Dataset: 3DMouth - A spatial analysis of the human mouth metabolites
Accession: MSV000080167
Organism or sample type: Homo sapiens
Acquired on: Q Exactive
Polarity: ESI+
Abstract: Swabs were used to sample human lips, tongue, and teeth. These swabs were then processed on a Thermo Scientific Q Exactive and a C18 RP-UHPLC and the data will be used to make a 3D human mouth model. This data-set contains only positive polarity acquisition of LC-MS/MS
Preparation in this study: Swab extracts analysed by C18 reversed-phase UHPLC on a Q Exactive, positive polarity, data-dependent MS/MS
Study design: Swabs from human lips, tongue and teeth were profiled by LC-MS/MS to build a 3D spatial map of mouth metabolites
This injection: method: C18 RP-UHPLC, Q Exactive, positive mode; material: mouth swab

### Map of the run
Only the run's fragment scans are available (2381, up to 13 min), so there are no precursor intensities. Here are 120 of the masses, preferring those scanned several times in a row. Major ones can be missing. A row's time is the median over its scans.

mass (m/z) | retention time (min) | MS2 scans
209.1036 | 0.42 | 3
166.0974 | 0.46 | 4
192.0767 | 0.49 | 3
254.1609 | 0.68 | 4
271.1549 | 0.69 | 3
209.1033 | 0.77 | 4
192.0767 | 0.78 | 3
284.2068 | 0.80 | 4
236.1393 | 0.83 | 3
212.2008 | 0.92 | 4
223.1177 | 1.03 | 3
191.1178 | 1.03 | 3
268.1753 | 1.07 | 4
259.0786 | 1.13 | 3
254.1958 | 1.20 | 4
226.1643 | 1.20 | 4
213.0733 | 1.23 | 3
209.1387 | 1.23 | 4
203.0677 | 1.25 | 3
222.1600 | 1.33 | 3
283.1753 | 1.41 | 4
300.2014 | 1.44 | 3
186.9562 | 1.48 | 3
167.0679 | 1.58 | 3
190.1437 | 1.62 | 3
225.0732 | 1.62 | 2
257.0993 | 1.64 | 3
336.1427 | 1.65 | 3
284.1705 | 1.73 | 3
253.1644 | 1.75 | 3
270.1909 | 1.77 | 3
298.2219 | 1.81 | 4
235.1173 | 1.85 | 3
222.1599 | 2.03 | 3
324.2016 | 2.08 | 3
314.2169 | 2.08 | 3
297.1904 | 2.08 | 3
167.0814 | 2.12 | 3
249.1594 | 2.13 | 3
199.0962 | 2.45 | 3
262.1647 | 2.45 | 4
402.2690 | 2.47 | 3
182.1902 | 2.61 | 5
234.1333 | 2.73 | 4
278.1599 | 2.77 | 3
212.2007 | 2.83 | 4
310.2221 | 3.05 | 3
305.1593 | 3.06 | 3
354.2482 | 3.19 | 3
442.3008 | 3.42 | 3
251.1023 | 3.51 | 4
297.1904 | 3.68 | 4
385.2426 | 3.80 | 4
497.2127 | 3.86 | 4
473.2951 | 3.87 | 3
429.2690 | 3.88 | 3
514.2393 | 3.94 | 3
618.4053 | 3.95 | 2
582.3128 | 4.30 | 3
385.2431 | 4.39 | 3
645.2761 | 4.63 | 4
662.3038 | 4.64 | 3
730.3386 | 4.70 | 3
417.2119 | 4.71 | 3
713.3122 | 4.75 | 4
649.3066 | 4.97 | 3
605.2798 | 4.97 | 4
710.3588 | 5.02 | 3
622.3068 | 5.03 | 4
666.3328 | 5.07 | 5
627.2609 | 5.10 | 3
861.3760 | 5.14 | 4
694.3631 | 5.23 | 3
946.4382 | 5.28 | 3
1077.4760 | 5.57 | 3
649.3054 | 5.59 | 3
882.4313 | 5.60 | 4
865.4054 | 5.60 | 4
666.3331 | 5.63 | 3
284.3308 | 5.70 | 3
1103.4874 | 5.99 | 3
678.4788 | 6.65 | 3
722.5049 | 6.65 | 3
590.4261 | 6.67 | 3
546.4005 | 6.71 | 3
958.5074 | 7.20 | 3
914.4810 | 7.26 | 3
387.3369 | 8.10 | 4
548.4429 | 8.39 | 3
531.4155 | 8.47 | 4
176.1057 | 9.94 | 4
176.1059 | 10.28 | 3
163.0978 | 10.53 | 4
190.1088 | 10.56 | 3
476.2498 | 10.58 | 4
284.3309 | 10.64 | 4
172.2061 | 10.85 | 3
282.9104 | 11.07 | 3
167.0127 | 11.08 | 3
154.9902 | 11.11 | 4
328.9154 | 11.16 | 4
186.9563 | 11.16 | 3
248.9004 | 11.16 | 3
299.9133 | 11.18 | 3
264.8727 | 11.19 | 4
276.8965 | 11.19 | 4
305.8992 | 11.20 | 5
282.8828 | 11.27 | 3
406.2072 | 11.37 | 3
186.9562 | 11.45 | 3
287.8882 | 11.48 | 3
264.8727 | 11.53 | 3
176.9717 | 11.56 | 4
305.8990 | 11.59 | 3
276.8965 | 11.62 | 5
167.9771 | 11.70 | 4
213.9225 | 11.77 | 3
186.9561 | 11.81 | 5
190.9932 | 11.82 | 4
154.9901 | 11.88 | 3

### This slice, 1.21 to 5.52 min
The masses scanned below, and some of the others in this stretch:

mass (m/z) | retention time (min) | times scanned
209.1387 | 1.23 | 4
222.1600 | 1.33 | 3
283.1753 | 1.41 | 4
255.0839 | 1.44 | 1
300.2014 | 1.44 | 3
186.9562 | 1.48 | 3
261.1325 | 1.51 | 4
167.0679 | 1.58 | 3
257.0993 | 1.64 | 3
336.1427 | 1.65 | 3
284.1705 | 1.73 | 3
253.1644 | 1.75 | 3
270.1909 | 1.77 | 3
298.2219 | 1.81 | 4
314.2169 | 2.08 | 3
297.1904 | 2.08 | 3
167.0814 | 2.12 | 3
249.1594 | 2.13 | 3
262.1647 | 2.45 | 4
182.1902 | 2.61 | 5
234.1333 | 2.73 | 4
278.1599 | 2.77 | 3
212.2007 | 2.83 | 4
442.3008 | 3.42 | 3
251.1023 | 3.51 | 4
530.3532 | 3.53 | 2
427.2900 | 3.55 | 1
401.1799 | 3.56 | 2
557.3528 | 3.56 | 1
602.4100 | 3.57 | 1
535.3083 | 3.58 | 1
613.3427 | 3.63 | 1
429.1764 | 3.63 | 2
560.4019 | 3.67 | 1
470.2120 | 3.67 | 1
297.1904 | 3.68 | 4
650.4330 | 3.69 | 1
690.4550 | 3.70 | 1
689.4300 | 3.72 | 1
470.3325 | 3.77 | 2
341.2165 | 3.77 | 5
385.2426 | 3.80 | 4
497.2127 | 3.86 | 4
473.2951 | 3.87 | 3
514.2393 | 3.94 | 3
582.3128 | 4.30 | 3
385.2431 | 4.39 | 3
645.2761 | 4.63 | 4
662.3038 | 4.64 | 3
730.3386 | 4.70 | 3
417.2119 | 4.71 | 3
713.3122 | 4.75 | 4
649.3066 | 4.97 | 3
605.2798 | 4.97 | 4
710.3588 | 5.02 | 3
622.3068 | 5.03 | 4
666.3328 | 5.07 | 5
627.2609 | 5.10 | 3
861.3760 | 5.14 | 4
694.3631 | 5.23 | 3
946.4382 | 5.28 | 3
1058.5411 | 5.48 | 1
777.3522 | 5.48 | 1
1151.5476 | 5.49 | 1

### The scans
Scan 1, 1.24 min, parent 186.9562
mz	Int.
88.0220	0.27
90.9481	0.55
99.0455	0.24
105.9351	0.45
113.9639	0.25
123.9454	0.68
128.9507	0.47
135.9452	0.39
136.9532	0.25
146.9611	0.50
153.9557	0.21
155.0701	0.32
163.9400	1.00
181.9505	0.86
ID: Likely inorganic or metal-containing ion. Confidence 0.80.

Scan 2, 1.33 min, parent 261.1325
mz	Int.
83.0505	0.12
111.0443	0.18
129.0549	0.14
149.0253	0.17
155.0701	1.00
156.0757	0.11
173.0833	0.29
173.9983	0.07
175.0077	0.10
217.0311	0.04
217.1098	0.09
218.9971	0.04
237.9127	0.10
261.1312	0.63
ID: Probably not a sample metabolite as such: magnesium adduct ion, MgC12H19N3O2+. Confidence 0.65.

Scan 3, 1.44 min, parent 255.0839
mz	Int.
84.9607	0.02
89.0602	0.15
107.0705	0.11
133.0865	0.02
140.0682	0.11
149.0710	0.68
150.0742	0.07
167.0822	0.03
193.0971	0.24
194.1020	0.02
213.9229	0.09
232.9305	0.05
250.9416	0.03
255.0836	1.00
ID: Best ion formula, uncertain: C10H16NaO6+. This ion alone may not settle the call.

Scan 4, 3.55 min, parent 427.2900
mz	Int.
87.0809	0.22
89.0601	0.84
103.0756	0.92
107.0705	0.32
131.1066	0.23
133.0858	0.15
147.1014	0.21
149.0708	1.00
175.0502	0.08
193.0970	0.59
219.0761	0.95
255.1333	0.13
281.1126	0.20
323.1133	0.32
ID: Best ion formula, uncertain: C20H43O9+. Some main peaks are unassigned, so the spectrum may be mixed.

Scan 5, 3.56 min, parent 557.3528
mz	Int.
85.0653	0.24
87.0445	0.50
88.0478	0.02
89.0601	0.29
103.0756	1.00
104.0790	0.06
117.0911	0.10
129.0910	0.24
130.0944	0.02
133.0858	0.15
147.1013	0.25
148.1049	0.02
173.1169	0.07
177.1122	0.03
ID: Tentatively C=CCOCCOCCOCCOCCOCCOCCOCCOCCOCCOCCOCCOC (C26H52O12, [M+H]+). Confidence 0.61. Likely class: Organooxygen compounds.
Chance of each structure for C26H52O12 [M+H]+:
- 0.61 C=CCOCCOCCOCCOCCOCCOCCOCCOCCOCCOCCOCCOC
- 0.06 COCCOCCOCCOCCOCCOCCOCCOCCOCCOCCOC1CCCCO1
- 0.03 C=COCCCOCCOCCOCCOCCOCCOCCOCCOCCOCCOCCOC
- 0.30 something else
Peak formulas, by exact mass:
- 173.1169 C9H17O3+
- 147.1013 C7H15O3+
- 129.0910 C7H13O2+
- 117.0911 C6H13O2+
- 103.0756 C5H11O2+
- 89.0601 C4H9O2+
- 87.0445 C4H7O2+
- 85.0653 C5H9O+

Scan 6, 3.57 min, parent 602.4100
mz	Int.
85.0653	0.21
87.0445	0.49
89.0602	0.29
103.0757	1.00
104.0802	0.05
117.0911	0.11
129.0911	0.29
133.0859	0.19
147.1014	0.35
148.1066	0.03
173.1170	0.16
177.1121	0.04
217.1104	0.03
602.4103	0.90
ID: Best ion formula, uncertain: C28H60NO12+. Confidence 0.60.
Chance of each structure for C28H56O12 [M+NH4]+:
- 0.11 C=CCOCCOCCOCCOCCOCCOCCOCCOCCOCCOCCOCCOC(C)C
- 0.89 something else
Peak formulas, by exact mass:
- 602.4103 C28H60NO12+ (precursor)
- 177.1121 C8H17O4+
- 173.1170 C9H17O3+
- 147.1014 C7H15O3+
- 129.0911 C7H13O2+
- 117.0911 C6H13O2+
- 103.0757 C5H11O2+
- 89.0602 C4H9O2+
- 87.0445 C4H7O2+
- 85.0653 C5H9O+

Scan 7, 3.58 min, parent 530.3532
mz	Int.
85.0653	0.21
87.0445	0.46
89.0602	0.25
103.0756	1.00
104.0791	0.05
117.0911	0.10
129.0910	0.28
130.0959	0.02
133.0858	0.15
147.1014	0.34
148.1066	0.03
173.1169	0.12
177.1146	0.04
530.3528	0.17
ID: Tentatively C=CCOCCOCCOCCOCCOCCOCCOCCOCCOCCOCCOC (C24H48O11, [M+NH4]+). Confidence 0.53. Likely class: Organooxygen compounds.
Chance of each structure for C24H48O11 [M+NH4]+:
- 0.53 C=CCOCCOCCOCCOCCOCCOCCOCCOCCOCCOCCOC
- 0.03 C=COCCCOCCOCCOCCOCCOCCOCCOCCOCCOCCOC
- 0.44 something else
Peak formulas, by exact mass:
- 530.3528 C24H52NO11+ (precursor)
- 177.1146 C8H17O4+
- 173.1169 C9H17O3+
- 147.1014 C7H15O3+
- 129.0910 C7H13O2+
- 117.0911 C6H13O2+
- 103.0756 C5H11O2+
- 89.0602 C4H9O2+
- 87.0445 C4H7O2+
- 85.0653 C5H9O+

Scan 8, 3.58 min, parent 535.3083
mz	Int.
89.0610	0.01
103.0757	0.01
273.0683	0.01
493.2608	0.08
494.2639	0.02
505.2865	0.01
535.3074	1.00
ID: Appears at about the same time as scan 7, and the two masses fit one molecule, C24H48O11, as [M+NH4]+ there and [M+Na]+ here. The ion is then C24H48NaO11+.
Chance of each structure for C24H48O11 [M+Na]+:
- 0.31 C=CCOCCOCCOCCOCCOCCOCCOCCOCCOCCOCCOC
- 0.69 something else
Peak formulas, by exact mass:
- 535.3074 C24H48NaO11+ (precursor)
- 493.2608 C21H42NaO11+
- 103.0757 C5H11O2+
- 89.0610 C4H9O2+

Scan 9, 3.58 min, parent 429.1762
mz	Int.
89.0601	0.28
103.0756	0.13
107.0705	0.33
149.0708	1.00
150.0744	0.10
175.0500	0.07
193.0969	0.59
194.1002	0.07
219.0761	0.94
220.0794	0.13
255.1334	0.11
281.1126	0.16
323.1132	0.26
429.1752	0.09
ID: Best ion formula, uncertain: C21H25N4O6+. Confidence 0.56.
Chance of each structure for C21H24N4O6 [M+H]+:
- 0.14 Cc1ccc(NC(=O)Nc2ccc(C)c(NC(=O)OCCOCCO)c2)cc1N=C=O (in silico)
- 0.86 something else
Peak formulas, by exact mass:
- 429.1752 C21H25N4O6+ (precursor)
- 281.1126 C13H17N2O5+
- 193.0969 C10H13N2O2+
- 175.0500 C9H7N2O2+
- 149.0708 C8H9N2O+
- 107.0705 C4H11O3+
- 103.0756 C5H11O2+

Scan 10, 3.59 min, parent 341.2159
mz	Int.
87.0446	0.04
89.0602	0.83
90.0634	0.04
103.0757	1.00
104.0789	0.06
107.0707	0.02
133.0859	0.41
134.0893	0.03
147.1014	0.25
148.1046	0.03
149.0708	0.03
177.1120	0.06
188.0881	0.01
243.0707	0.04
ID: Tentatively COCCOCCOCCOCCOCCOCCOCCO or a related isomer (C15H32O8, [M+H]+). Confidence 0.52. Likely class: Organooxygen compounds.
Chance of each structure for C15H32O8 [M+H]+:
- 0.50 COCCOCCOCCOCCOCCOCCOCCO
- 0.50 something else
Peak formulas, by exact mass:
- 177.1120 C8H17O4+
- 147.1014 C7H15O3+
- 103.0757 C5H11O2+
- 89.0602 C4H9O2+

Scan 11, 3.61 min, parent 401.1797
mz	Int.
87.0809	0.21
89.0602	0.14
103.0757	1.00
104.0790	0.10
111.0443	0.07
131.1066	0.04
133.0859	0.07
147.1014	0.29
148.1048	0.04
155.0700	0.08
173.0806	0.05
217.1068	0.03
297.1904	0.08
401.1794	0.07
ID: Ion C17H30NaO9+, likely [M+Na]+ of C17H30O9; structure open. This ion alone may not settle the call. Confidence 0.82.
Peak formulas, by exact mass:
- 401.1794 C17H30NaO9+ (precursor)
- 297.1904 C13H29O7+
- 147.1014 C7H15O3+
- 131.1066 C7H15O2+
- 111.0443 C6H7O2+
- 103.0757 C5H11O2+
- 89.0602 C4H9O2+
- 87.0809 C5H11O+

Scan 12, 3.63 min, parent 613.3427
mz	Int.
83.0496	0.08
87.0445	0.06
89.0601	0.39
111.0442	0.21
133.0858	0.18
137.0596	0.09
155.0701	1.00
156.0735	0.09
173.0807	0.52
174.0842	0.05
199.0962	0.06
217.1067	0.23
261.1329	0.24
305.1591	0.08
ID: Best ion formula, uncertain: C28H53O14+. Confidence 0.90.
Peak formulas, by exact mass:
- 305.1591 C14H25O7+
- 261.1329 C12H21O6+
- 217.1067 C10H17O5+
- 199.0962 C10H15O4+
- 173.0807 C8H13O4+
- 137.0596 C8H9O2+
- 111.0442 C6H7O2+
- 89.0601 C4H9O2+
- 87.0445 C4H7O2+
- 83.0496 C5H7O+

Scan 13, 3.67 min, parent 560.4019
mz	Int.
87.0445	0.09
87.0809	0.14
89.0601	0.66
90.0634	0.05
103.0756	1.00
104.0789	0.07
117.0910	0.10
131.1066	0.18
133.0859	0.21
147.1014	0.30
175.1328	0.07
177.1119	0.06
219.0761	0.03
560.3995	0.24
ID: Best ion formula, uncertain: C26H58NO11+. Confidence 0.54.
Peak formulas, by exact mass:
- 560.3995 C26H58NO11+ (precursor)
- 177.1119 C8H17O4+
- 175.1328 C9H19O3+
- 147.1014 C7H15O3+
- 131.1066 C7H15O2+
- 117.0910 C6H13O2+
- 103.0756 C5H11O2+
- 89.0601 C4H9O2+
- 87.0809 C5H11O+
- 87.0445 C4H7O2+

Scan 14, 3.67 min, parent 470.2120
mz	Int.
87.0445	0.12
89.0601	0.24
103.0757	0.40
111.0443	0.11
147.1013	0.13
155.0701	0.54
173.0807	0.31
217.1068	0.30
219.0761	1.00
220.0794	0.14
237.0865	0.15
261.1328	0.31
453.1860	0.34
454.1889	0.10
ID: Precursor loses NH3 to 453.1860. By mass alone: 89.0601 C4H9O2+, 87.0445 C4H7O2+. Commonly read as 89.0601 (polyethylene glycol unit), though other structures fit. Ranked ion formulas (unconfirmed): C25H32N3O4S+, score 0.42; C21H32N3O9+, score 0.34.

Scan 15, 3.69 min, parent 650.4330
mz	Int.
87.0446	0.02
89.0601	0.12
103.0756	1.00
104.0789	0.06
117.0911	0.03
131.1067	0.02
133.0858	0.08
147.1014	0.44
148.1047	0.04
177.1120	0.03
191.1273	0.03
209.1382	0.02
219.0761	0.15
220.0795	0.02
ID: Ion C29H64NO14+, likely [M+NH4]+ of C29H60O14; structure open. Confidence 0.84. Likely class: Organooxygen compounds.
Chance of each structure for C29H60O14 [M+NH4]+:
- 0.23 CCOCCOCCOCCOCCOCCOCCOCCOCCOCCOCCOCCOCCOCCOC
- 0.77 something else
Peak formulas, by exact mass:
- 147.1014 C7H15O3+
- 103.0756 C5H11O2+
- 89.0601 C4H9O2+

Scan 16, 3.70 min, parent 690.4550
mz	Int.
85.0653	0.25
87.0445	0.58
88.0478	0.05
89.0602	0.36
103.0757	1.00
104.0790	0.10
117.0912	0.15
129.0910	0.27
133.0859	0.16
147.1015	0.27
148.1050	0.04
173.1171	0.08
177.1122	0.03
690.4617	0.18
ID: Best ion formula, uncertain: C32H68NO14+. Confidence 0.52.
Peak formulas, by exact mass:
- 690.4617 C32H68NO14+ (precursor)
- 173.1171 C9H17O3+
- 147.1015 C7H15O3+
- 129.0910 C7H13O2+
- 117.0912 C6H13O2+
- 103.0757 C5H11O2+
- 89.0602 C4H9O2+
- 87.0445 C4H7O2+
- 85.0653 C5H9O+

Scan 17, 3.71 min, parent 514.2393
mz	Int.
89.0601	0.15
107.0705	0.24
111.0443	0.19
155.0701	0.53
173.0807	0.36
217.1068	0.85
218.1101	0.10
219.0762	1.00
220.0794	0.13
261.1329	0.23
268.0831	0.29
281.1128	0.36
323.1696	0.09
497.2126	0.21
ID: Best ion formula, uncertain: C23H36N3O10+. Confidence 0.53.
Peak formulas, by exact mass:
- 497.2126 C23H33N2O10+
- 281.1128 C13H17N2O5+
- 268.0831 C12H14NO6+
- 261.1329 C12H21O6+
- 219.0762 C11H11N2O3+
- 217.1068 C10H17O5+
- 173.0807 C8H13O4+
- 111.0443 C6H7O2+
- 107.0705 C4H11O3+
- 89.0601 C4H9O2+

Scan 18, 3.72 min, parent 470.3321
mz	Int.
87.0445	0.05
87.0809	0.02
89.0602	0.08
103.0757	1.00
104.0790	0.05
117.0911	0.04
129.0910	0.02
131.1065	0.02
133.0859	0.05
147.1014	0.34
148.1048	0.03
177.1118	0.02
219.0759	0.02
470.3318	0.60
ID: Best ion formula, uncertain: C22H48NO9+. This ion alone may not settle the call. Confidence 0.71.
Peak formulas, by exact mass:
- 470.3318 C22H48NO9+ (precursor)
- 147.1014 C7H15O3+
- 117.0911 C6H13O2+
- 103.0757 C5H11O2+
- 89.0602 C4H9O2+
- 87.0445 C4H7O2+

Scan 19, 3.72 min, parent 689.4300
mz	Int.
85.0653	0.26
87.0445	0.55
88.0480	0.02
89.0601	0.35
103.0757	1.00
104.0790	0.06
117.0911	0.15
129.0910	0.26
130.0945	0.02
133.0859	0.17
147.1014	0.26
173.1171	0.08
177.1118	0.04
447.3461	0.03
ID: Best ion formula, uncertain: C32H65O15+. Confidence 0.86.
Peak formulas, by exact mass:
- 173.1171 C9H17O3+
- 147.1014 C7H15O3+
- 129.0910 C7H13O2+
- 117.0911 C6H13O2+
- 103.0757 C5H11O2+
- 89.0601 C4H9O2+
- 87.0445 C4H7O2+
- 85.0653 C5H9O+

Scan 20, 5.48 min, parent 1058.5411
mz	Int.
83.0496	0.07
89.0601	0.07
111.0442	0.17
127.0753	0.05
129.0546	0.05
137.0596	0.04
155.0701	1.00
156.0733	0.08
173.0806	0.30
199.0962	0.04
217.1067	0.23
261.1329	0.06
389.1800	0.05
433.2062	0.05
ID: Best ion formula, uncertain: C48H84NO24+. Confidence 0.53.
Peak formulas, by exact mass:
- 261.1329 C12H21O6+
- 217.1067 C10H17O5+
- 199.0962 C10H15O4+
- 173.0806 C8H13O4+
- 137.0596 C8H9O2+
- 129.0546 C6H9O3+
- 127.0753 C7H11O2+
- 111.0442 C6H7O2+
- 89.0601 C4H9O2+
- 83.0496 C5H7O+

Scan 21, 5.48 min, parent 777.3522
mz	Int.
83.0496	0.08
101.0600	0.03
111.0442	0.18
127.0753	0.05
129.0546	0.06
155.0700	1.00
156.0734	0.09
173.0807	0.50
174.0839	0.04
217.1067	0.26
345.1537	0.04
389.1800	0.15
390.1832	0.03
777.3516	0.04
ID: Best ion formula, uncertain: C36H57O18+. This ion alone may not settle the call. Confidence 0.76.
Peak formulas, by exact mass:
- 777.3516 C36H57O18+ (precursor)
- 217.1067 C10H17O5+
- 173.0807 C8H13O4+
- 129.0546 C6H9O3+
- 127.0753 C7H11O2+
- 111.0442 C6H7O2+
- 83.0496 C5H7O+

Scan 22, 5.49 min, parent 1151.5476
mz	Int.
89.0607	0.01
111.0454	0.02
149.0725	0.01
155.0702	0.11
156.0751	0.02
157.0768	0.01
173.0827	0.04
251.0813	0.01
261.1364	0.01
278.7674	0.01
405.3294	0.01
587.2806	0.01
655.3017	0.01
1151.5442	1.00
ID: Ion C52H88NaO26+, likely [2M+Na]+ of C26H44O13; structure open. Confidence 0.82. Likely class: Carboxylic acids and derivatives. This ion alone may not settle the call.
Peak formulas, by exact mass:
- 1151.5442 C52H88NaO26+ (precursor)
- 261.1364 C12H21O6+
- 173.0827 C8H13O4+
- 111.0454 C6H7O2+
- 89.0607 C4H9O2+

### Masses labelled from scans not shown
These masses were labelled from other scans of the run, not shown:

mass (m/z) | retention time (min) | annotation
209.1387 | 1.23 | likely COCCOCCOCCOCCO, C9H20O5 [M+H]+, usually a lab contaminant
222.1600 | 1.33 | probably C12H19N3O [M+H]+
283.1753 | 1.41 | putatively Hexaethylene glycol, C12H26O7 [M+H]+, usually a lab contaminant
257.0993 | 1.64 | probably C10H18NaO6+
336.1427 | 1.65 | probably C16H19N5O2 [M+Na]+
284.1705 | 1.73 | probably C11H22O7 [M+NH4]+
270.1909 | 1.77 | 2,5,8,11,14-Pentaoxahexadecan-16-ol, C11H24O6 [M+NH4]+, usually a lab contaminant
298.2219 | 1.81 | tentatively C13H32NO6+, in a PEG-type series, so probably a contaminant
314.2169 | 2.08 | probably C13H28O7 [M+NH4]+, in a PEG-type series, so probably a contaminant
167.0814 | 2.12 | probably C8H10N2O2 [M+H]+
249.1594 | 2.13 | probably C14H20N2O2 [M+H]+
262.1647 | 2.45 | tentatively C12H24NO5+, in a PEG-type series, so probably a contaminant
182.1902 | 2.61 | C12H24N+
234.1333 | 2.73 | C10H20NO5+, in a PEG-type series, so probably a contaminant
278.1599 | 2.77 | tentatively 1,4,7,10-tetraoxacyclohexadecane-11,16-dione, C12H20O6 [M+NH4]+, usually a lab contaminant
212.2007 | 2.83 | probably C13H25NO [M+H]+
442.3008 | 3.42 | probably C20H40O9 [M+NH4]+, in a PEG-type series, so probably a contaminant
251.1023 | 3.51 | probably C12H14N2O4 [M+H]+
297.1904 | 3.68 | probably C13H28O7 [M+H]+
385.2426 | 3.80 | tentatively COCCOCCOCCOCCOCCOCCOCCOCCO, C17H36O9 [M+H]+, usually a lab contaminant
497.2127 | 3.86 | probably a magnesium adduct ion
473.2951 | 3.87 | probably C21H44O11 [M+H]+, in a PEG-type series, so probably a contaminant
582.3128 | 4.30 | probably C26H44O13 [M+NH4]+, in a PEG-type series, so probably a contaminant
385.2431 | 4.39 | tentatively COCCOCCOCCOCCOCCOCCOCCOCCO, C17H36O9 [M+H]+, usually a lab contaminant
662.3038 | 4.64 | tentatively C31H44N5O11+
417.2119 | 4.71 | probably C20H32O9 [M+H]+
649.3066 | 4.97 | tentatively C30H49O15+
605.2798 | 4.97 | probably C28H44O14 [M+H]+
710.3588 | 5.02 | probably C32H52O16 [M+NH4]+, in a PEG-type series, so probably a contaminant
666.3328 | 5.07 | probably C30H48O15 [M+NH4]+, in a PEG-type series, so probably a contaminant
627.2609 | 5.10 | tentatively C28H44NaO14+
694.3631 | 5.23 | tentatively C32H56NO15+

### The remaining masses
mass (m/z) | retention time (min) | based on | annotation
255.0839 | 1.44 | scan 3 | tentatively C10H16NaO6+
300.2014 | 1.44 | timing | probably [M+NH4]+ of the molecule that gives 283.1753 (putatively Hexaethylene glycol), usually a lab contaminant
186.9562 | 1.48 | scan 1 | probably an inorganic or metal-containing ion
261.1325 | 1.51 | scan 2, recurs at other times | probably a magnesium adduct ion (perhaps background, or a peak's tail)
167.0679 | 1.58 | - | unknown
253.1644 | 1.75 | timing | probably [M+H]+ of the molecule that gives 270.1909 (2,5,8,11,14-Pentaoxahexadecan-16-ol), usually a lab contaminant
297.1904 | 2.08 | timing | probably [M+H]+ of the molecule that gives 314.2169 (C13H28O7), in a PEG-type series, so probably a contaminant
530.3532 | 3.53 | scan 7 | tentatively C=CCOCCOCCOCCOCCOCCOCCOCCOCCOCCOCCOC, C24H48O11 [M+NH4]+, usually a lab contaminant
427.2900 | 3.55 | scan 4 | tentatively C20H43O9+ (the spectrum may be mixed)
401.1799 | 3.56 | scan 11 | probably C17H30O9 [M+Na]+
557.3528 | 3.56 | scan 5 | tentatively C=CCOCCOCCOCCOCCOCCOCCOCCOCCOCCOCCOCCOC, C26H52O12 [M+H]+, usually a lab contaminant
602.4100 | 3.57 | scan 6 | tentatively C28H60NO12+, in a PEG-type series, so probably a contaminant
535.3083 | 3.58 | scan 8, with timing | probably [M+Na]+ of the molecule that gives 530.3532 (tentatively C=CCOCCOCCOCCOCCOCCOCCOCCOCCOCCOCCOC), usually a lab contaminant
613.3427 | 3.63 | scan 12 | tentatively C28H53O14+, in a PEG-type series, so probably a contaminant
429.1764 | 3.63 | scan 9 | tentatively C21H25N4O6+
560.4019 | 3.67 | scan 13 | tentatively C26H58NO11+
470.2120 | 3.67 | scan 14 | unknown
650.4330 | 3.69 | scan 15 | probably C29H60O14 [M+NH4]+
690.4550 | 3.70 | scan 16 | tentatively C32H68NO14+
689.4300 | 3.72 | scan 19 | tentatively C32H65O15+, in a PEG-type series, so probably a contaminant
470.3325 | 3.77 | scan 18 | tentatively C22H48NO9+, in a PEG-type series, so probably a contaminant
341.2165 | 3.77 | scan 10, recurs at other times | tentatively COCCOCCOCCOCCOCCOCCOCCO or an isomer, C15H32O8 [M+H]+, usually a lab contaminant (perhaps background, or a peak's tail)
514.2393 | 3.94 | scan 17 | tentatively C23H36N3O10+
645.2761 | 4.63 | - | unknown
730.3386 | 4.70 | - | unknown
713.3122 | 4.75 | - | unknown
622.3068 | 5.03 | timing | probably [M+NH4]+ of the molecule that gives 605.2798 (C28H44O14)
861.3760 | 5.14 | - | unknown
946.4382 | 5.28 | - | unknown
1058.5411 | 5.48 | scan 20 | tentatively C48H84NO24+, in a PEG-type series, so probably a contaminant
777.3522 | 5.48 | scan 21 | tentatively C36H57O18+
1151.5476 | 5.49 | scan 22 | probably C26H44O13 [2M+Na]+

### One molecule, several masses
- At 1.41 min, 2 masses probably come from one molecule, putatively Hexaethylene glycol (C12H26O7), usually a lab contaminant: 283.1753 [M+H]+ and 300.2014 [M+NH4]+.
- At 1.77 min, 2 masses probably come from one molecule, 2,5,8,11,14-Pentaoxahexadecan-16-ol (C11H24O6), usually a lab contaminant: 270.1909 [M+NH4]+ and 253.1644 [M+H]+.
- At 2.08 min, 2 masses probably come from one molecule, C13H28O7, in a PEG-type series, so probably a contaminant: 314.2169 [M+NH4]+ and 297.1904 [M+H]+.
- At 3.53 min, 2 masses probably come from one molecule, tentatively C=CCOCCOCCOCCOCCOCCOCCOCCOCCOCCOCCOC (C24H48O11), usually a lab contaminant: 530.3532 [M+NH4]+ and 535.3083 [M+Na]+.
- At 4.97 min, 2 masses probably come from one molecule, C28H44O14: 605.2798 [M+H]+ and 622.3068 [M+NH4]+.